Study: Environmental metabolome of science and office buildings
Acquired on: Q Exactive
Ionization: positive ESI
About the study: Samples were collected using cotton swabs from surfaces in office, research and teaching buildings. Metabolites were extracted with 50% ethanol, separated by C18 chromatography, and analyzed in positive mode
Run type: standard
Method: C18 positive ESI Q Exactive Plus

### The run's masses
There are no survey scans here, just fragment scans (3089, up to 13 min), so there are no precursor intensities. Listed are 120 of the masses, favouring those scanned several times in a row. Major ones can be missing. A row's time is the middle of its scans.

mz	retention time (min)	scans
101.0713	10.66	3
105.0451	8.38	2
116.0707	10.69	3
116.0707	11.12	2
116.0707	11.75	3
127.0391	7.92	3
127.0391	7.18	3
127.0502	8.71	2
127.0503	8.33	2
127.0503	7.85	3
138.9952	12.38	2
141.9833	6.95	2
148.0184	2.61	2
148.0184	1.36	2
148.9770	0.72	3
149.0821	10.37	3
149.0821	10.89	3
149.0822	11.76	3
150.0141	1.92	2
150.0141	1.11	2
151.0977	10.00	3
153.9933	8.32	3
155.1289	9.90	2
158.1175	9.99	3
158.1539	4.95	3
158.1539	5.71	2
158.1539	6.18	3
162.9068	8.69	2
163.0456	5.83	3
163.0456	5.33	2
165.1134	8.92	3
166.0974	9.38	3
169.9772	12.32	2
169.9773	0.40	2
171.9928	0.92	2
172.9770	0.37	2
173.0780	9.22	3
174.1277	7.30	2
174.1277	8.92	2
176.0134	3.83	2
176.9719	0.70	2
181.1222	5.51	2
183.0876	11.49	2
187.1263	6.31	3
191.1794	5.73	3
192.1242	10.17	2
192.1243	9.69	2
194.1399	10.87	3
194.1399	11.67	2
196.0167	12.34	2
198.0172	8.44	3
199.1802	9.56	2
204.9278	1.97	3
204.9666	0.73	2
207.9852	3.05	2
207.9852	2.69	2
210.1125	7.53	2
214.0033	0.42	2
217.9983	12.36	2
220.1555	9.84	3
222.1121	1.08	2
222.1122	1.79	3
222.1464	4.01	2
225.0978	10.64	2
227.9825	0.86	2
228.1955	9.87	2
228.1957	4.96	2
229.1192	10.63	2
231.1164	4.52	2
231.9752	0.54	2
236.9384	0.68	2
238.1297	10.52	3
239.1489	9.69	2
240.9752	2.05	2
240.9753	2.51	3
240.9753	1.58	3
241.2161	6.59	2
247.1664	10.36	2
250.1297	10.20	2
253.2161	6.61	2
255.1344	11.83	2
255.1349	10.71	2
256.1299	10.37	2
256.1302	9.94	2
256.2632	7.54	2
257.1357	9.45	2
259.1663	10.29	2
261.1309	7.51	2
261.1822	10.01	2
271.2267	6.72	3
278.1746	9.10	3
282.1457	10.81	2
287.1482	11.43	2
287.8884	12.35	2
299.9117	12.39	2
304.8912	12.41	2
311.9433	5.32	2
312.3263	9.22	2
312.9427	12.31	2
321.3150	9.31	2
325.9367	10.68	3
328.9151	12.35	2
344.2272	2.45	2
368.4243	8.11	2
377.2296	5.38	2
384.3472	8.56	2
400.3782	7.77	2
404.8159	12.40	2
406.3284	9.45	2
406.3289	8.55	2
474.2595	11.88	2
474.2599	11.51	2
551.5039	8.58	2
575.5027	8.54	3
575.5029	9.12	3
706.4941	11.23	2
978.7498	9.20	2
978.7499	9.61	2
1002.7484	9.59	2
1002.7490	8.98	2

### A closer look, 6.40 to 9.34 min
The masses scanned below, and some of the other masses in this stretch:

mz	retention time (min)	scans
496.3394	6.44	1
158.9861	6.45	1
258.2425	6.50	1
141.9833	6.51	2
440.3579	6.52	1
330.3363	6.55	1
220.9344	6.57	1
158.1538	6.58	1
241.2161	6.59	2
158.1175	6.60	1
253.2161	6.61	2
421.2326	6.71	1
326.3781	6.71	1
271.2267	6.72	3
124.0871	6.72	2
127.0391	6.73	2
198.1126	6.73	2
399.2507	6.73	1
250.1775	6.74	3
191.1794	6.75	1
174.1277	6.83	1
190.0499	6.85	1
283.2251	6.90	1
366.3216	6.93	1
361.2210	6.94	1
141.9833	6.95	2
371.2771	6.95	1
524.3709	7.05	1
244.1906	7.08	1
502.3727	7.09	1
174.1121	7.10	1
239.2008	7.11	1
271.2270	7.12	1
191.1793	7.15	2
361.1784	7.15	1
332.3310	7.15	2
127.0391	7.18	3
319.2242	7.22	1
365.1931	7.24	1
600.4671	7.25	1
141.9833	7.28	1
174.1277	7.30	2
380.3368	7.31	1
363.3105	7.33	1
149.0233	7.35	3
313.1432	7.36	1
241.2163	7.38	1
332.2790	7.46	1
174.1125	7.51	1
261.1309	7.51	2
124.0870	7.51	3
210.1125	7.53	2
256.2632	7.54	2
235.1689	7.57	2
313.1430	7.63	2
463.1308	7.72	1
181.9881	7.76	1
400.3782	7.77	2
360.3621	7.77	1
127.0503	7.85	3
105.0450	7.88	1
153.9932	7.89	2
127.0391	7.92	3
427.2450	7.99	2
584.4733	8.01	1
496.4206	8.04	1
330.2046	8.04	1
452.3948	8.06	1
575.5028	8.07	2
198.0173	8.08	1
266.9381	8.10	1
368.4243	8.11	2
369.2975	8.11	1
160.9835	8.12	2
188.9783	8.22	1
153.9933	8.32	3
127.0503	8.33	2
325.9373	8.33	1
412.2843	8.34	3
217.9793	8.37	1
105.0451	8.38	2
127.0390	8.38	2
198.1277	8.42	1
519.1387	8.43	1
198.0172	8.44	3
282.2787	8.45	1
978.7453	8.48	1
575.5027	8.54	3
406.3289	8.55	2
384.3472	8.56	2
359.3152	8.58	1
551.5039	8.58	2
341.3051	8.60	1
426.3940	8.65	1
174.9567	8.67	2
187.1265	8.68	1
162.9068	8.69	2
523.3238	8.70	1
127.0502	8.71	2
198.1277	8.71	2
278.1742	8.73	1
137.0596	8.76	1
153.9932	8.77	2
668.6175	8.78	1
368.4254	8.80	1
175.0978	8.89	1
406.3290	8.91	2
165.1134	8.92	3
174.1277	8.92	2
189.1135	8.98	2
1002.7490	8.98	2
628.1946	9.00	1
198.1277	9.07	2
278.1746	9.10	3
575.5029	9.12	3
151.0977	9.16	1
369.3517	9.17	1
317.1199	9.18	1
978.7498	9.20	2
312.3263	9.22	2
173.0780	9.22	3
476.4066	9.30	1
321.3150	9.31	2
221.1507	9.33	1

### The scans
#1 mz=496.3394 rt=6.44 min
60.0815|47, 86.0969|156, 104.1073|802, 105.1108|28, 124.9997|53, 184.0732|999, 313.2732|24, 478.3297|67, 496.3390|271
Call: lysophosphatidylcholine; LPC 16:0; C24H50NO7P; [M+H]+.
Fragment ions: 496.3390 C24H51NO7P+ (precursor); 478.3297 C24H49NO6P+ (H2O lost); 184.0732 C5H15NO4P+; 124.9997 C2H6O4P+; 104.1073 C5H14NO+; 86.0969 C5H12N+; 60.0815 C3H10N+

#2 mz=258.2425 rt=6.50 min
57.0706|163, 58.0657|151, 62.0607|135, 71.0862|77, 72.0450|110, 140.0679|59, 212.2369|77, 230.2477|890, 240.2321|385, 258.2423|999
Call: Ion C15H32NO2+, likely [M+H]+ of C15H31NO2; structure open. Likely class: Carboxylic acids and derivatives.
Fragment ions: 258.2423 C15H32NO2+ (precursor); 240.2321 C15H30NO+ (H2O lost); 230.2477 C14H32NO+ (CO lost); 212.2369 C14H30N+ (CH2O2 lost); 72.0450 C3H6NO+; 71.0862 C5H11+; 62.0607 C2H8NO+; 58.0657 C3H8N+; 57.0706 C4H9+
Structure candidates for C15H31NO2 [M+H]+, most likely first: CCCCCCCCCCCCN(C=O)CCO (in silico) (0.20); other (0.80)

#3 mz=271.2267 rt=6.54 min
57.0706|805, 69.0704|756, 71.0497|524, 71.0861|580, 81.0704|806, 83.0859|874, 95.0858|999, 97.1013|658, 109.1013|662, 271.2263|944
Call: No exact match. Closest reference: FA 18:2;O ([M+H]+ 297.2424), shifted by -26.0157 (-C2H2). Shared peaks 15, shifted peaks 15. Likely C16H30O3, observed as [M+H]+. Probably C2H2 fewer; the site is not known. The formula is firmer than the structure.
Fragment ions: 271.2263 C16H31O3+ (precursor); 109.1013 C8H13+; 97.1013 C7H13+; 95.0858 C7H11+; 83.0859 C6H11+; 81.0704 C6H9+; 71.0861 C5H11+; 71.0497 C4H7O+; 69.0704 C5H9+; 57.0706 C4H9+

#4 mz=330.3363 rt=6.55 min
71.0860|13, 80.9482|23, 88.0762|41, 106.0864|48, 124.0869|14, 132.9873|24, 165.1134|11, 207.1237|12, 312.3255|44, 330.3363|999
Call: Ion C20H44NO2+, likely [M+H]+ of C20H43NO2; structure open.
Fragment ions: 330.3363 C20H44NO2+ (precursor); 312.3255 C20H42NO+ (H2O lost); 106.0864 C4H12NO2+; 88.0762 C4H10NO+; 71.0860 C5H11+
Structure candidates, most likely first: 2-[hexadecyl(2-hydroxyethyl)amino]ethanol, CCCCCCCCCCCCCCCCN(CCO)CCO as [M+H]+ (0.44); eicosanoate, CCCCCCCCCCCCCCCCCCCC(=O)O as [M+NH4]+ (0.08); other (0.48)

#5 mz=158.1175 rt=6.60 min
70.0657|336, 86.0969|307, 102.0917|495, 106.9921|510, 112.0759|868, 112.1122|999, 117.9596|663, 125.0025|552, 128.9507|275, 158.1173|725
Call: Ion formula C8H16NO2+; adduct and structure open.
Fragment ions: 158.1173 C8H16NO2+ (precursor); 112.1122 C7H14N+ (CH2O2 lost); 112.0759 C6H10NO+ (C2H6O lost); 102.0917 C5H12NO+ (C3H4O lost); 86.0969 C5H12N+ (C3H4O2 lost); 70.0657 C4H8N+ (C4H8O2 lost)

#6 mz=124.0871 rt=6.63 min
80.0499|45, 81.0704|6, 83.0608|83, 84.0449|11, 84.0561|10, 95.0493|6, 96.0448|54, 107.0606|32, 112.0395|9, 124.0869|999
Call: Ion formula C6H10N3+; adduct and structure open.
Fragment ions: 124.0869 C6H10N3+ (precursor); 107.0606 C6H7N2+ (NH3 lost); 84.0561 C3H6N3+ (C3H4 lost); 83.0608 C4H7N2+ (C2H3N lost); 80.0499 C5H6N+ (CH4N2 lost)

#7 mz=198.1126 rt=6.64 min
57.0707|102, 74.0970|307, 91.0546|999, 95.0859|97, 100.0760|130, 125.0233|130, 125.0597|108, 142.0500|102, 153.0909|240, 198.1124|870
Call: Ion formula C10H16NO3+; adduct and structure open.
Fragment ions: 198.1124 C10H16NO3+ (precursor); 153.0909 C9H13O2+ (CH3NO lost); 142.0500 C6H8NO3+ (C4H8 lost); 125.0597 C7H9O2+ (C3H7NO lost); 125.0233 C6H5O3+ (C4H11N lost); 100.0760 C5H10NO+ (C5H6O2 lost); 95.0859 C7H11+; 91.0546 C7H7+; 74.0970 C4H12N+; 57.0707 C4H9+

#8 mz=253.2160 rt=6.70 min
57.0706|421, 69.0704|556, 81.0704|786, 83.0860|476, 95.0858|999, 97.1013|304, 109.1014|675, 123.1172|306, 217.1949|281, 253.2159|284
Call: Ion formula C16H29O2+; adduct and structure open.
Fragment ions: 253.2159 C16H29O2+ (precursor); 217.1949 C16H25+ (2 H2O lost); 123.1172 C9H15+; 109.1014 C8H13+; 97.1013 C7H13+; 95.0858 C7H11+; 83.0860 C6H11+; 81.0704 C6H9+; 69.0704 C5H9+; 57.0706 C4H9+

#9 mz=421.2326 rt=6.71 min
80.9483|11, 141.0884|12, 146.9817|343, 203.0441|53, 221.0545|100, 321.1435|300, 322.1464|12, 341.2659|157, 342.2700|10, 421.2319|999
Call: Ion C18H39NaO7P+, likely [M+Na]+ of C18H39O7P; structure open. Likely class: Organic phosphoric acids and derivatives.
Fragment ions: 421.2319 C18H39NaO7P+ (precursor); 341.2659 C18H38NaO4+ (HPO3 lost); 321.1435 C12H27NaO6P+; 221.0545 C6H15NaO5P+; 203.0441 C6H13NaO4P+; 146.9817 C2H5NaO4P+
Structure candidates for C18H39O7P [M+Na]+, most likely first: Tri(butoxyethyl)phosphate, CCCCOCCOP(=O)(OCCOCCCC)OCCOCCCC (0.17); other (0.83)

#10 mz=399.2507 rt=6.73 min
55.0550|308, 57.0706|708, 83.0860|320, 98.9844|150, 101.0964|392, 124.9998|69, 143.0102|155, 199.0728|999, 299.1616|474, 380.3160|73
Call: Comes out with scan 9, and the two masses fit one molecule, C18H39O7P, as [M+Na]+ there and [M+H]+ here. [M+H]+ of C18H39O7P, probably Tri(butoxyethyl)phosphate, CCCCOCCOP(=O)(OCCOCCCC)OCCOCCCC. Likely class: Organic phosphoric acids and derivatives.
Fragment ions: 299.1616 C12H28O6P+ from *OP(=O)(OCCOCCCC)OCCOCCCC; 199.0728 C6H16O5P+; 143.0102 C2H8O5P+; 124.9998 C2H6O4P+; 101.0964 C6H13O+ from *CCOCCCC; 98.9844 H4O4P+; 83.0860 C6H11+; 57.0706 C4H9+ from *CCCC; 55.0550 C4H7+
Structure candidates for C18H39O7P [M+H]+, most likely first: Tri(butoxyethyl)phosphate, CCCCOCCOP(=O)(OCCOCCCC)OCCOCCCC (0.80); other (0.20)

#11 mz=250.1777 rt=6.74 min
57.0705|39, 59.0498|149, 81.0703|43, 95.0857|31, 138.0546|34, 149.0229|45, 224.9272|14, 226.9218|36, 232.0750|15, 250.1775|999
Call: Ion formula C13H25NNaO2+; adduct and structure open. Another ion of the same compound would help confirm this.
Fragment ions: 250.1775 C13H25NNaO2+ (precursor); 95.0857 C7H11+; 81.0703 C6H9+; 59.0498 C3H7O+; 57.0705 C4H9+

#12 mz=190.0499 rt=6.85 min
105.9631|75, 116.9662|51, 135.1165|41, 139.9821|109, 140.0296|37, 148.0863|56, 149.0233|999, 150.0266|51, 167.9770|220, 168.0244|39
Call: Ion formula C10H8NO3+; adduct and structure open. Another ion of the same compound would help confirm this.
Fragment ions: 149.0233 C8H5O3+ (C2H3N lost)

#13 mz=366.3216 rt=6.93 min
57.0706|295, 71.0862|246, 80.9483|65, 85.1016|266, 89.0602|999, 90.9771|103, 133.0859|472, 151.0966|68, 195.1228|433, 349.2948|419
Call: Ion C19H44NO5+, likely [M+NH4]+ of C19H40O5; structure open.
Fragment ions: 349.2948 C19H41O5+ (NH3 lost); 195.1228 C8H19O5+; 151.0966 C6H15O4+; 85.1016 C6H13+; 71.0862 C5H11+; 57.0706 C4H9+
Structure candidates for C19H40O5 [M+NH4]+, most likely first: 2-[2-[2-(2-undecoxyethoxy)ethoxy]ethoxy]ethanol, CCCCCCCCCCCOCCOCCOCCOCCO (0.49); other (0.51)

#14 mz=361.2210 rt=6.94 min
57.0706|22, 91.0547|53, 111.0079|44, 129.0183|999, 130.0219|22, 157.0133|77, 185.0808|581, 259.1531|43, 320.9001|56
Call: Putatively Tributyl citrate (C18H32O7, [M+H]+): CCCCOC(=O)CC(O)(CC(=O)OCCCC)C(=O)OCCCC.
Fragment ions: 185.0808 C9H13O4+; 157.0133 C6H5O5+; 129.0183 C5H5O4+; 111.0079 C5H3O3+; 57.0706 C4H9+ from *CCCC

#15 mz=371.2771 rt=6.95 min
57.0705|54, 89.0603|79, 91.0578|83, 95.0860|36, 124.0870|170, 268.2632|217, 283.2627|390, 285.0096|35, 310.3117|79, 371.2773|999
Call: Elutes with scan 13, and the two masses fit one molecule, C19H40O5, as [M+NH4]+ there and [M+Na]+ here. So this ion is probably C19H40NaO5+.
Fragment ions: 371.2773 C19H40NaO5+ (precursor); 283.2627 C18H35O2+; 95.0860 C7H11+; 57.0705 C4H9+

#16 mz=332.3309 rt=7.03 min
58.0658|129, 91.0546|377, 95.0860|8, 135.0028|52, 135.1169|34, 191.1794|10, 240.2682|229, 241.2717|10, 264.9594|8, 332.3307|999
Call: Ion formula C23H42N+; adduct and structure open.
Fragment ions: 332.3307 C23H42N+ (precursor); 240.2682 C16H34N+ (C7H8 lost); 135.1169 C10H15+; 91.0546 C7H7+; 58.0658 C3H8N+

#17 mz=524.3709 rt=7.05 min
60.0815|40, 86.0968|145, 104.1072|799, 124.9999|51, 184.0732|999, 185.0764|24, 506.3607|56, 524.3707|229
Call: lysophosphatidylcholine; LPC 18:0; C26H54NO7P; [M+H]+.
Fragment ions: 524.3707 C26H55NO7P+ (precursor); 506.3607 C26H53NO6P+ (H2O lost); 184.0732 C5H15NO4P+; 124.9999 C2H6O4P+; 104.1072 C5H14NO+; 86.0968 C5H12N+; 60.0815 C3H10N+

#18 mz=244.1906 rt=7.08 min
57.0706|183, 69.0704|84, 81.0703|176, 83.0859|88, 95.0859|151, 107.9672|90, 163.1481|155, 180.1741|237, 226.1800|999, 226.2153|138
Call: Ion C13H26NO3+, likely [M+H]+ of C13H25NO3; structure open. Likely class: Fatty Acyls.
Fragment ions: 226.1800 C13H24NO2+ (H2O lost); 180.1741 C12H22N+ (CH2O2 + H2O lost); 163.1481 C12H19+; 95.0859 C7H11+; 83.0859 C6H11+; 81.0703 C6H9+; 69.0704 C5H9+; 57.0706 C4H9+
Structure candidates for C13H25NO3 [M+H]+, most likely first: 13-amino-13-oxotridecanoic acid, NC(=O)CCCCCCCCCCCC(=O)O (in silico) (0.21); other (0.79)

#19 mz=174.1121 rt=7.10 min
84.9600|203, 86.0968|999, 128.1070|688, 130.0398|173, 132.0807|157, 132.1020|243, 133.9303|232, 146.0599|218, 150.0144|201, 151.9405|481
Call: Ion C8H16NO3+, likely [M+H]+ of C8H15NO3; structure open.
Fragment ions: 132.1020 C6H14NO2+ (C2H2O lost); 128.1070 C7H14NO+ (CH2O2 lost); 86.0968 C5H12N+ (C3H4O3 lost)
Structure candidates for C8H15NO3 [M+H]+, most likely first: N-acetyl-l-leucine, CC(=O)NC(CC(C)C)C(=O)O (0.15); N-Acetyl-allo-isoleucine, CCC(C)C(NC(C)=O)C(=O)O (0.05); other (0.80)

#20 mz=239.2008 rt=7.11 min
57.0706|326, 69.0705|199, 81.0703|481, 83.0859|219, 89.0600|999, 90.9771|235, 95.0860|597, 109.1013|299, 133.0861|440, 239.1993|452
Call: Ion C15H27O2+, likely [M+H]+ of C15H26O2; structure open.
Fragment ions: 239.1993 C15H27O2+ (precursor); 109.1013 C8H13+; 95.0860 C7H11+; 83.0859 C6H11+; 81.0703 C6H9+; 69.0705 C5H9+; 57.0706 C4H9+

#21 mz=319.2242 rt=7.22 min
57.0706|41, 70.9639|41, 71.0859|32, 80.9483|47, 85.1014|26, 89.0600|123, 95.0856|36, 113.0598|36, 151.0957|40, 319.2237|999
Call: Ion formula C18H32NaO3+; adduct and structure open. Another ion of the same compound would help confirm this.
Fragment ions: 319.2237 C18H32NaO3+ (precursor); 113.0598 C6H9O2+; 95.0856 C7H11+; 85.1014 C6H13+; 71.0859 C5H11+; 57.0706 C4H9+

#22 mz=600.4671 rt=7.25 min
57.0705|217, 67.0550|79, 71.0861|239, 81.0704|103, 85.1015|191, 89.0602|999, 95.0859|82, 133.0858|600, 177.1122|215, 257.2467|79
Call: C30H62O10, [M+NH4]+: Polidocanol or an isomer (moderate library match). CCCCCCCCCCCCOCCOCCOCCOCCOCCOCCOCCOCCOCCO Chain, branch and double-bond positions are not determined.
Fragment ions: 177.1122 C8H17O4+; 133.0858 C6H13O3+; 89.0602 C4H9O2+; 85.1015 C6H13+; 71.0861 C5H11+; 57.0705 C4H9+

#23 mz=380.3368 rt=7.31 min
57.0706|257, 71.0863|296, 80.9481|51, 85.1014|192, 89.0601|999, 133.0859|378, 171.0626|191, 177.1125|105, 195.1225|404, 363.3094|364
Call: [M+NH4]+ of C20H42O5; probably 3,6,9,12-Tetraoxatetracosan-1-ol, CCCCCCCCCCCCOCCOCCOCCOCCO or a near isomer.
Fragment ions: 195.1225 C8H19O5+; 85.1014 C6H13+; 71.0863 C5H11+; 57.0706 C4H9+

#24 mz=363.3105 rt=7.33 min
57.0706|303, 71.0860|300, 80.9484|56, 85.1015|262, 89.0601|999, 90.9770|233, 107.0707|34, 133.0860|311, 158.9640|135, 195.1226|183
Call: Appears at about the same time as scan 23, and together they fit one molecule, C20H42O5, as [M+NH4]+ there and [M+H]+ here. Tentative: 3,6,9,12-Tetraoxatetracosan-1-ol (C20H42O5, [M+H]+), C(O)COCCOCCOCCOCCCCCCCCCCCC, or a close isomer. Branching and double-bond position are not determined by this spectrum.
Fragment ions: 195.1226 C8H19O5+; 107.0707 C4H11O3+; 85.1015 C6H13+; 71.0860 C5H11+; 57.0706 C4H9+

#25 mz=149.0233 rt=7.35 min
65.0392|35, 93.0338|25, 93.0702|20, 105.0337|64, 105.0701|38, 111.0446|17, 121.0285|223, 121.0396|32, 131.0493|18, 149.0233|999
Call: Ion formula C8H5O3+; adduct and structure open. Possibly formed in the source.
Fragment ions: 149.0233 C8H5O3+ (precursor); 121.0285 C7H5O2+ (CO lost); 105.0337 C7H5O+ (CO2 lost); 93.0338 C6H5O+ (C2O2 lost); 65.0392 C5H5+ (C3O3 lost)

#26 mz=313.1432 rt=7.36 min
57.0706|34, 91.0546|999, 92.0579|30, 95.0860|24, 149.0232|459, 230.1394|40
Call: Ion formula C19H21O4+; adduct and structure open.
Fragment ions: 149.0232 C8H5O3+; 91.0546 C7H7+

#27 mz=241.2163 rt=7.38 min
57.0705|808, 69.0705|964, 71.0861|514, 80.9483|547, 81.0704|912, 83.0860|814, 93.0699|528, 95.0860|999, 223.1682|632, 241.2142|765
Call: Ion formula C15H29O2+; adduct and structure open.
Fragment ions: 241.2142 C15H29O2+ (precursor); 95.0860 C7H11+; 93.0699 C7H9+; 83.0860 C6H11+; 81.0704 C6H9+; 71.0861 C5H11+; 69.0705 C5H9+; 57.0705 C4H9+

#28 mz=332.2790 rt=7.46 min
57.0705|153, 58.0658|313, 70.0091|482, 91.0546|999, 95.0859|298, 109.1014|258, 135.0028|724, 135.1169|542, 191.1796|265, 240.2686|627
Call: Ion formula C18H38NO4+; adduct and structure open.
Fragment ions: 240.2686 C16H34N+ (C2H4O4 lost); 135.1169 C10H15+; 109.1014 C8H13+; 95.0859 C7H11+; 91.0546 C7H7+; 57.0705 C4H9+

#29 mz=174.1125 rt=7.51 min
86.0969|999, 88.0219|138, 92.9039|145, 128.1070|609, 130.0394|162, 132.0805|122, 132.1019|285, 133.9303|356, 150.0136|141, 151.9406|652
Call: Ion C8H16NO3+, likely [M+H]+ of C8H15NO3; structure open. Likely class: Carboxylic acids and derivatives.
Fragment ions: 132.1019 C6H14NO2+ (C2H2O lost); 128.1070 C7H14NO+ (CH2O2 lost); 86.0969 C5H12N+ (C3H4O3 lost)
Structure candidates for C8H15NO3 [M+H]+, most likely first: N-acetyl-l-leucine, CC(=O)NC(CC(C)C)C(=O)O (0.15); N-Acetyl-allo-isoleucine, CCC(C)C(NC(C)=O)C(=O)O (0.05); other (0.80)

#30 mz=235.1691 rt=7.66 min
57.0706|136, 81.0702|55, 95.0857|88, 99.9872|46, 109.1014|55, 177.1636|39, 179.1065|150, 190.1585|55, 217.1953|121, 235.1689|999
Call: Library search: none. Formula: undetermined. Neutral losses: C4H8 to 179.1065. Small ions: 109.1014 C8H13+, 95.0857 C7H11+, 81.0702 C6H9+, 57.0706 C4H9+.

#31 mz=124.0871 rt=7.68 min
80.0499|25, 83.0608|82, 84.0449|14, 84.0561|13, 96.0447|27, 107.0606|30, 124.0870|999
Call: Ion formula C6H10N3+; adduct and structure open.
Fragment ions: 124.0870 C6H10N3+ (precursor); 107.0606 C6H7N2+ (NH3 lost); 84.0561 C3H6N3+ (C3H4 lost); 83.0608 C4H7N2+ (C2H3N lost); 80.0499 C5H6N+ (CH4N2 lost)

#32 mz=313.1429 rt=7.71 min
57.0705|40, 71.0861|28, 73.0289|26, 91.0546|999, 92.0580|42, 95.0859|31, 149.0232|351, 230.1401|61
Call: Ion formula C19H21O4+; adduct and structure open.
Fragment ions: 149.0232 C8H5O3+; 91.0546 C7H7+

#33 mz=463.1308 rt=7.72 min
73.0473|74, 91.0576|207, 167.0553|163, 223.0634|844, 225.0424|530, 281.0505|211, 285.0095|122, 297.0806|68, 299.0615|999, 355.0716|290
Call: [M+H-2H2O]+ of C23H25F3N2O5S; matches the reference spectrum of CC1CN(c2ccc(OC(F)(F)F)cc2)CC(C)N1S(=O)(=O)c1cccc2c1CC(C(=O)O)C2. Stereochemistry is not determined.
Fragment ions: 299.0615 C16H13NO3S+•; 281.0505 C16H11NO2S+•; 91.0576 C4H11S+

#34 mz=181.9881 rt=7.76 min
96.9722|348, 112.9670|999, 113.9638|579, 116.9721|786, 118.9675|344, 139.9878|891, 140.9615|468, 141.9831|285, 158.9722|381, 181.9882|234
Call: Likely inorganic or metal-containing ion.

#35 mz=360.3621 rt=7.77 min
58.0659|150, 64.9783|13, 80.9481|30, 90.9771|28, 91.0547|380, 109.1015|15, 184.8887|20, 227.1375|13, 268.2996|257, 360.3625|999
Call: [M]+ of C25H46N: Cetalkonium, CCCCCCCCCCCCCCCC[N+](C)(C)Cc1ccccc1, or an isomer much like it.
Fragment ions: 360.3625 C25H46N+ (precursor); 268.2996 C18H38N+ (C7H8 lost); 109.1015 C8H13+; 91.0547 C7H7+; 58.0659 C3H8N+

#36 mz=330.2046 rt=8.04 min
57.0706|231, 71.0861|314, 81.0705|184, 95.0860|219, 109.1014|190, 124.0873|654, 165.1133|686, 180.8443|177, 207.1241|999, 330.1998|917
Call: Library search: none. Formula: undetermined. Small ions: 124.0873 C6H10N3+, 109.1014 C8H13+, 95.0860 C7H11+, 81.0705 C6H9+, 71.0861 C5H11+, 57.0706 C4H9+.

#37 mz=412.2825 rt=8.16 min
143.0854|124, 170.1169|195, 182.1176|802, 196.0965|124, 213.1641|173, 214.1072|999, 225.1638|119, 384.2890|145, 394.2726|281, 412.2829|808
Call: Ion formula C26H38NO3+; adduct and structure open.
Fragment ions: 412.2829 C26H38NO3+ (precursor); 384.2890 C25H38NO2+ (CO lost); 225.1638 C17H21+; 213.1641 C16H21+; 196.0965 C10H14NO3+; 182.1176 C10H16NO2+; 143.0854 C11H11+

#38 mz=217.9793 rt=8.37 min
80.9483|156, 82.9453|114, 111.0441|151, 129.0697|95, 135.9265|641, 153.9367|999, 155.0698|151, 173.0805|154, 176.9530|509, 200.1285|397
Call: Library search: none. Formula: undetermined.

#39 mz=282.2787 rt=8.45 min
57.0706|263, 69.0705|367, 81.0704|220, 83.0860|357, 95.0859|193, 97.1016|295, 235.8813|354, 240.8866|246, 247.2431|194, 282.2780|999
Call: Ion formula C18H36NO+; adduct and structure open.
Fragment ions: 282.2780 C18H36NO+ (precursor); 247.2431 C18H31+ (H2O + NH3 lost); 97.1016 C7H13+; 95.0859 C7H11+; 83.0860 C6H11+; 81.0704 C6H9+; 69.0705 C5H9+; 57.0706 C4H9+

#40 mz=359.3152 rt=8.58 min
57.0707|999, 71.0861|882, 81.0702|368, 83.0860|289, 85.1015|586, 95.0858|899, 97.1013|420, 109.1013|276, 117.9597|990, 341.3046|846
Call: Likely the lipid MG 18:0 (C21H42O4, [M+H]+).
Fragment ions: 341.3046 C21H41O3+ (H2O lost); 109.1013 C8H13+; 97.1013 C7H13+; 95.0858 C7H11+; 85.1015 C6H13+; 83.0860 C6H11+; 81.0702 C6H9+; 71.0861 C5H11+; 57.0707 C4H9+

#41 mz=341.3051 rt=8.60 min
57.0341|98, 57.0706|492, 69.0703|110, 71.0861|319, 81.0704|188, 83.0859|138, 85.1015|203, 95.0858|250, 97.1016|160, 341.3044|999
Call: Comes out with scan 40, and the two masses fit one molecule, C21H42O4, as [M+H]+ there and [M+H-H2O]+ here. The ion is then C21H41O3+.
Fragment ions: 341.3044 C21H41O3+ (precursor); 97.1016 C7H13+; 95.0858 C7H11+; 85.1015 C6H13+; 83.0859 C6H11+; 81.0704 C6H9+; 71.0861 C5H11+; 69.0703 C5H9+; 57.0706 C4H9+; 57.0341 C3H5O+

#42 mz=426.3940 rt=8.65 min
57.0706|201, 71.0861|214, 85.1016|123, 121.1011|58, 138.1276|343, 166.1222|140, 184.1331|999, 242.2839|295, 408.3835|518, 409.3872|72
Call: Ion C26H52NO3+, likely [M+H]+ of C26H51NO3; structure open.
Fragment ions: 408.3835 C26H50NO2+ (H2O lost); 242.2839 C16H36N+; 184.1331 C10H18NO2+; 166.1222 C10H16NO+; 138.1276 C9H16N+; 121.1011 C9H13+; 85.1016 C6H13+; 71.0861 C5H11+; 57.0706 C4H9+
Structure candidates for C26H51NO3 [M+H]+, most likely first: CCCCCCCCCCCCCCCCNC(=O)CCCCCCCCC(=O)O (in silico) (0.20); other (0.80)

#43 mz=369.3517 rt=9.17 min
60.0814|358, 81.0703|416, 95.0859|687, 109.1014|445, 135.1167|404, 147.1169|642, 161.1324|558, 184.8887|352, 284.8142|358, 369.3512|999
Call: [M+H-2H2O]+ of C27H48O2; a weak lead is 5-beta-cholestan-3-beta,6-beta-diol, CC(C)CCCC(C)C1CCC2C3CC(O)C4CC(O)CCC4(C)C3CCC12C or something close to it.
Fragment ions: 369.3512 C27H45+ (precursor); 161.1324 C12H17+; 147.1169 C11H15+; 135.1167 C10H15+; 109.1014 C8H13+; 95.0859 C7H11+; 81.0703 C6H9+

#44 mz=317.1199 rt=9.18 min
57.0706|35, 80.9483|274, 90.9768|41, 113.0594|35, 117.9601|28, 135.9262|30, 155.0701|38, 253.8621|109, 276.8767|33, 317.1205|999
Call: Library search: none. Formula: undetermined. Small ions: 57.0706 C4H9+.

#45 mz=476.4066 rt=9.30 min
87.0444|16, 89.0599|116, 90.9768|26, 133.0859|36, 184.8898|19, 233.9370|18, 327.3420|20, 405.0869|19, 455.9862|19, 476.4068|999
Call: [M+Na]+ of C28H55NO3; a weak lead is 10-(octadecylamino)-10-oxodecanoic acid, CCCCCCCCCCCCCCCCCCNC(=O)CCCCCCCCC(=O)O or something close to it. Another ion of the same compound would help confirm this.
Fragment ions: 476.4068 C28H55NNaO3+ (precursor); 87.0444 C4H7O2+

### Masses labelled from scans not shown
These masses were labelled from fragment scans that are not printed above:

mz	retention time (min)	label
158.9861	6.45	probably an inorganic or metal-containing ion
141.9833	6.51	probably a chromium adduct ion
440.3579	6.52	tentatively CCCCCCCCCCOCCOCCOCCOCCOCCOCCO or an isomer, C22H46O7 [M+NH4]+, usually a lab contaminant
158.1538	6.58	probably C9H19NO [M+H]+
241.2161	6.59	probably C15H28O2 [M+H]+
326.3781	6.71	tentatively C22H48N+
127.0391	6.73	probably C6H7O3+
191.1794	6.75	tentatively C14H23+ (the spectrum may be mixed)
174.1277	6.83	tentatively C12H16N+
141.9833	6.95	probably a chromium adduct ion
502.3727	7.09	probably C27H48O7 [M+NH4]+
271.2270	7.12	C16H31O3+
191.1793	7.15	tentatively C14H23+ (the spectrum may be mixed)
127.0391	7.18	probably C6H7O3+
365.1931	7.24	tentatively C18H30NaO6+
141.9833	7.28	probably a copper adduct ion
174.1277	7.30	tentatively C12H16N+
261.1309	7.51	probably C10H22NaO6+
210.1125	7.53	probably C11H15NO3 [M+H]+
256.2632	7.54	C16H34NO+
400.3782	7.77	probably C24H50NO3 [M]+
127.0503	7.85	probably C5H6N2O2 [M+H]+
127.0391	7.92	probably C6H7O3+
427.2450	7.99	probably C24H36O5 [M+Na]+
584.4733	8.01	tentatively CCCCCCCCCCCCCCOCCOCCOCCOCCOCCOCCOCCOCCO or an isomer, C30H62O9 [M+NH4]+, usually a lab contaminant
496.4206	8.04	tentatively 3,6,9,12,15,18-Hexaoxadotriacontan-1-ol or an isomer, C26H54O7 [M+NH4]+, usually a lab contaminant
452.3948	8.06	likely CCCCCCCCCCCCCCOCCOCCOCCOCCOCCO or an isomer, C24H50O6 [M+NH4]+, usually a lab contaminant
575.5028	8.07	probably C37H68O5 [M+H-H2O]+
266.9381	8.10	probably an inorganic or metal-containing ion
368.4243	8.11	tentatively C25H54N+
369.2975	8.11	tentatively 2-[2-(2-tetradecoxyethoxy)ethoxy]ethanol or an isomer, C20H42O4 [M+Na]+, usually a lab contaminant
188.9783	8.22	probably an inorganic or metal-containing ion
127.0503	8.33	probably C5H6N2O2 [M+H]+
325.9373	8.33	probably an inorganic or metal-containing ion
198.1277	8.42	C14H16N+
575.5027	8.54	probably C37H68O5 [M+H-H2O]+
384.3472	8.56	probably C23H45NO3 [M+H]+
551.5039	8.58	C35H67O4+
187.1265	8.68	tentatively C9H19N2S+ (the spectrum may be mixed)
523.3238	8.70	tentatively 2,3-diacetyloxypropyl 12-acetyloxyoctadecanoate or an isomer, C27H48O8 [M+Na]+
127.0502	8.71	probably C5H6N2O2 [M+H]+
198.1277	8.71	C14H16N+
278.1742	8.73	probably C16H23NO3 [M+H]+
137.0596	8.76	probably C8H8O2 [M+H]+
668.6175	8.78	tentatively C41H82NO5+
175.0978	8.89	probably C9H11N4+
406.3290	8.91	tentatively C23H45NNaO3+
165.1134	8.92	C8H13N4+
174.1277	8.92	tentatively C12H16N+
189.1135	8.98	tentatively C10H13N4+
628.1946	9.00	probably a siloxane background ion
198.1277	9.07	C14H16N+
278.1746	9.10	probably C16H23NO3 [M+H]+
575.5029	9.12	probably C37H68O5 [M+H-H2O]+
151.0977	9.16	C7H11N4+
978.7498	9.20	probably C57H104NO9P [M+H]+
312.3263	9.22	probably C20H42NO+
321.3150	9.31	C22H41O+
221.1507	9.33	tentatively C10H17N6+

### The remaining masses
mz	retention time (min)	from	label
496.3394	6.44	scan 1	LPC 16:0, C24H50NO7P [M+H]+
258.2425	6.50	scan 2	probably C15H31NO2 [M+H]+
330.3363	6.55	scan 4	probably C20H43NO2 [M+H]+
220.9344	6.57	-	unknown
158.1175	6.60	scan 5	C8H16NO2+
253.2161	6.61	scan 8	C16H29O2+
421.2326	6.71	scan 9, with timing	probably [M+Na]+ of the molecule that gives 399.2507 (likely Tri(butoxyethyl)phosphate), usually a lab contaminant
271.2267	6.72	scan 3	probably C16H30O3 [M+H]+
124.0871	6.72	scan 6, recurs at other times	C6H10N3+ (perhaps background, or a peak's tail)
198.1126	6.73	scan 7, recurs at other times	C10H16NO3+ (perhaps background, or a peak's tail)
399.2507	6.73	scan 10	likely Tri(butoxyethyl)phosphate, C18H39O7P [M+H]+, usually a lab contaminant
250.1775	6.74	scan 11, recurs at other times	probably C13H25NNaO2+ (perhaps background, or a peak's tail)
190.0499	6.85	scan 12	probably C10H8NO3+
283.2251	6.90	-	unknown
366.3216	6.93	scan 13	probably C19H40O5 [M+NH4]+
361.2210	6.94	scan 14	putatively Tributyl citrate, C18H32O7 [M+H]+, usually a lab contaminant
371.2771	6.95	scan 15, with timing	probably [M+Na]+ of the molecule that gives 366.3216 (C19H40O5)
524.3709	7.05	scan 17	LPC 18:0, C26H54NO7P [M+H]+
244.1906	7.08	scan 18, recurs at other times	probably C13H25NO3 [M+H]+ (perhaps background, or a peak's tail)
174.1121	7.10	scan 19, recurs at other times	probably C8H15NO3 [M+H]+ (perhaps background, or a peak's tail)
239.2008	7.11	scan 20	probably C15H26O2 [M+H]+
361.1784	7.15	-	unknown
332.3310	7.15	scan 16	C23H42N+
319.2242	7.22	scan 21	probably C18H32NaO3+
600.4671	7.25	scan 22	tentatively Polidocanol or an isomer, C30H62O10 [M+NH4]+, usually a lab contaminant
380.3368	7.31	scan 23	likely 3,6,9,12-Tetraoxatetracosan-1-ol or an isomer, C20H42O5 [M+NH4]+, usually a lab contaminant
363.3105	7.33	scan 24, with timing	probably [M+H]+ of the molecule that gives 380.3368 (likely 3,6,9,12-Tetraoxatetracosan-1-ol or an isomer), usually a lab contaminant
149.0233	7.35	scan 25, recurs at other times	C8H5O3+ (perhaps background, or a peak's tail)
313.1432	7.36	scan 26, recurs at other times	C19H21O4+ (perhaps background, or a peak's tail)
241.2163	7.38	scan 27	C15H29O2+
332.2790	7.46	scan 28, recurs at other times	C18H38NO4+ (perhaps background, or a peak's tail)
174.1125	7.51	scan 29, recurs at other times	probably C8H15NO3 [M+H]+ (perhaps background, or a peak's tail)
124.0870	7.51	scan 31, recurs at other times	C6H10N3+ (perhaps background, or a peak's tail)
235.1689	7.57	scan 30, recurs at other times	unknown (perhaps background, or a peak's tail)
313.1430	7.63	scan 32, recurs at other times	C19H21O4+ (perhaps background, or a peak's tail)
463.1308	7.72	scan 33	putatively CC1CN(c2ccc(OC(F)(F)F)cc2)CC(C)N1S(=O)(=O)c1cccc2c1CC(C(=O)O)C2, C23H25F3N2O5S [M+H-2H2O]+
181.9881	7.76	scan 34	probably an inorganic or metal-containing ion
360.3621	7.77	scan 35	Cetalkonium or an isomer, C25H46N [M]+, usually a lab contaminant
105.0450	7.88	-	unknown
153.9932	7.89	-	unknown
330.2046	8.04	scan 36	unknown
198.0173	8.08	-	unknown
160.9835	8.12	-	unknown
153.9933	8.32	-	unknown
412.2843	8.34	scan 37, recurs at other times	C26H38NO3+ (perhaps background, or a peak's tail)
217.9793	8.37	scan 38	unknown
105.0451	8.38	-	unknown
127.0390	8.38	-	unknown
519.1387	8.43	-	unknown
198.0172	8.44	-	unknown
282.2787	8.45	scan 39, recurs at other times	C18H36NO+ (perhaps background, or a peak's tail)
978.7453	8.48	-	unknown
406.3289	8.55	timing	probably [M+Na]+ of the molecule that gives 384.3472 (C23H45NO3)
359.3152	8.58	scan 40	likely MG 18:0, C21H42O4 [M+H]+
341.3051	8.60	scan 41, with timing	probably [M+H-H2O]+ of the molecule that gives 359.3152 (likely MG 18:0)
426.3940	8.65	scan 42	probably C26H51NO3 [M+H]+
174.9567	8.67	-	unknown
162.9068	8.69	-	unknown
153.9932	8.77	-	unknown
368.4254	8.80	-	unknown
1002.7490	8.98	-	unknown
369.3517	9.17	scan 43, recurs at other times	tentatively 5-beta-cholestan-3-beta,6-beta-diol or an isomer, C27H48O2 [M+H-2H2O]+ (perhaps background, or a peak's tail)
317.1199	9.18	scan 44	unknown
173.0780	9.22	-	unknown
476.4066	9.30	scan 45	tentatively 10-(octadecylamino)-10-oxodecanoic acid or an isomer, C28H55NO3 [M+Na]+, usually a lab contaminant

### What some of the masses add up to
- At 6.73 min, 2 masses probably come from one molecule, likely Tri(butoxyethyl)phosphate (C18H39O7P), usually a lab contaminant: 399.2507 [M+H]+ and 421.2326 [M+Na]+.
- At 6.93 min, 2 masses probably come from one molecule, C19H40O5: 366.3216 [M+NH4]+ and 371.2771 [M+Na]+.
- At 7.31 min, 2 masses probably come from one molecule, likely 3,6,9,12-Tetraoxatetracosan-1-ol or an isomer (C20H42O5), usually a lab contaminant: 380.3368 [M+NH4]+ and 363.3105 [M+H]+.
- At 8.56 min, 2 masses probably come from one molecule, C23H45NO3: 384.3472 [M+H]+ and 406.3289 [M+Na]+.
- At 8.58 min, 2 masses probably come from one molecule, likely MG 18:0 (C21H42O4): 359.3152 [M+H]+ and 341.3051 [M+H-H2O]+.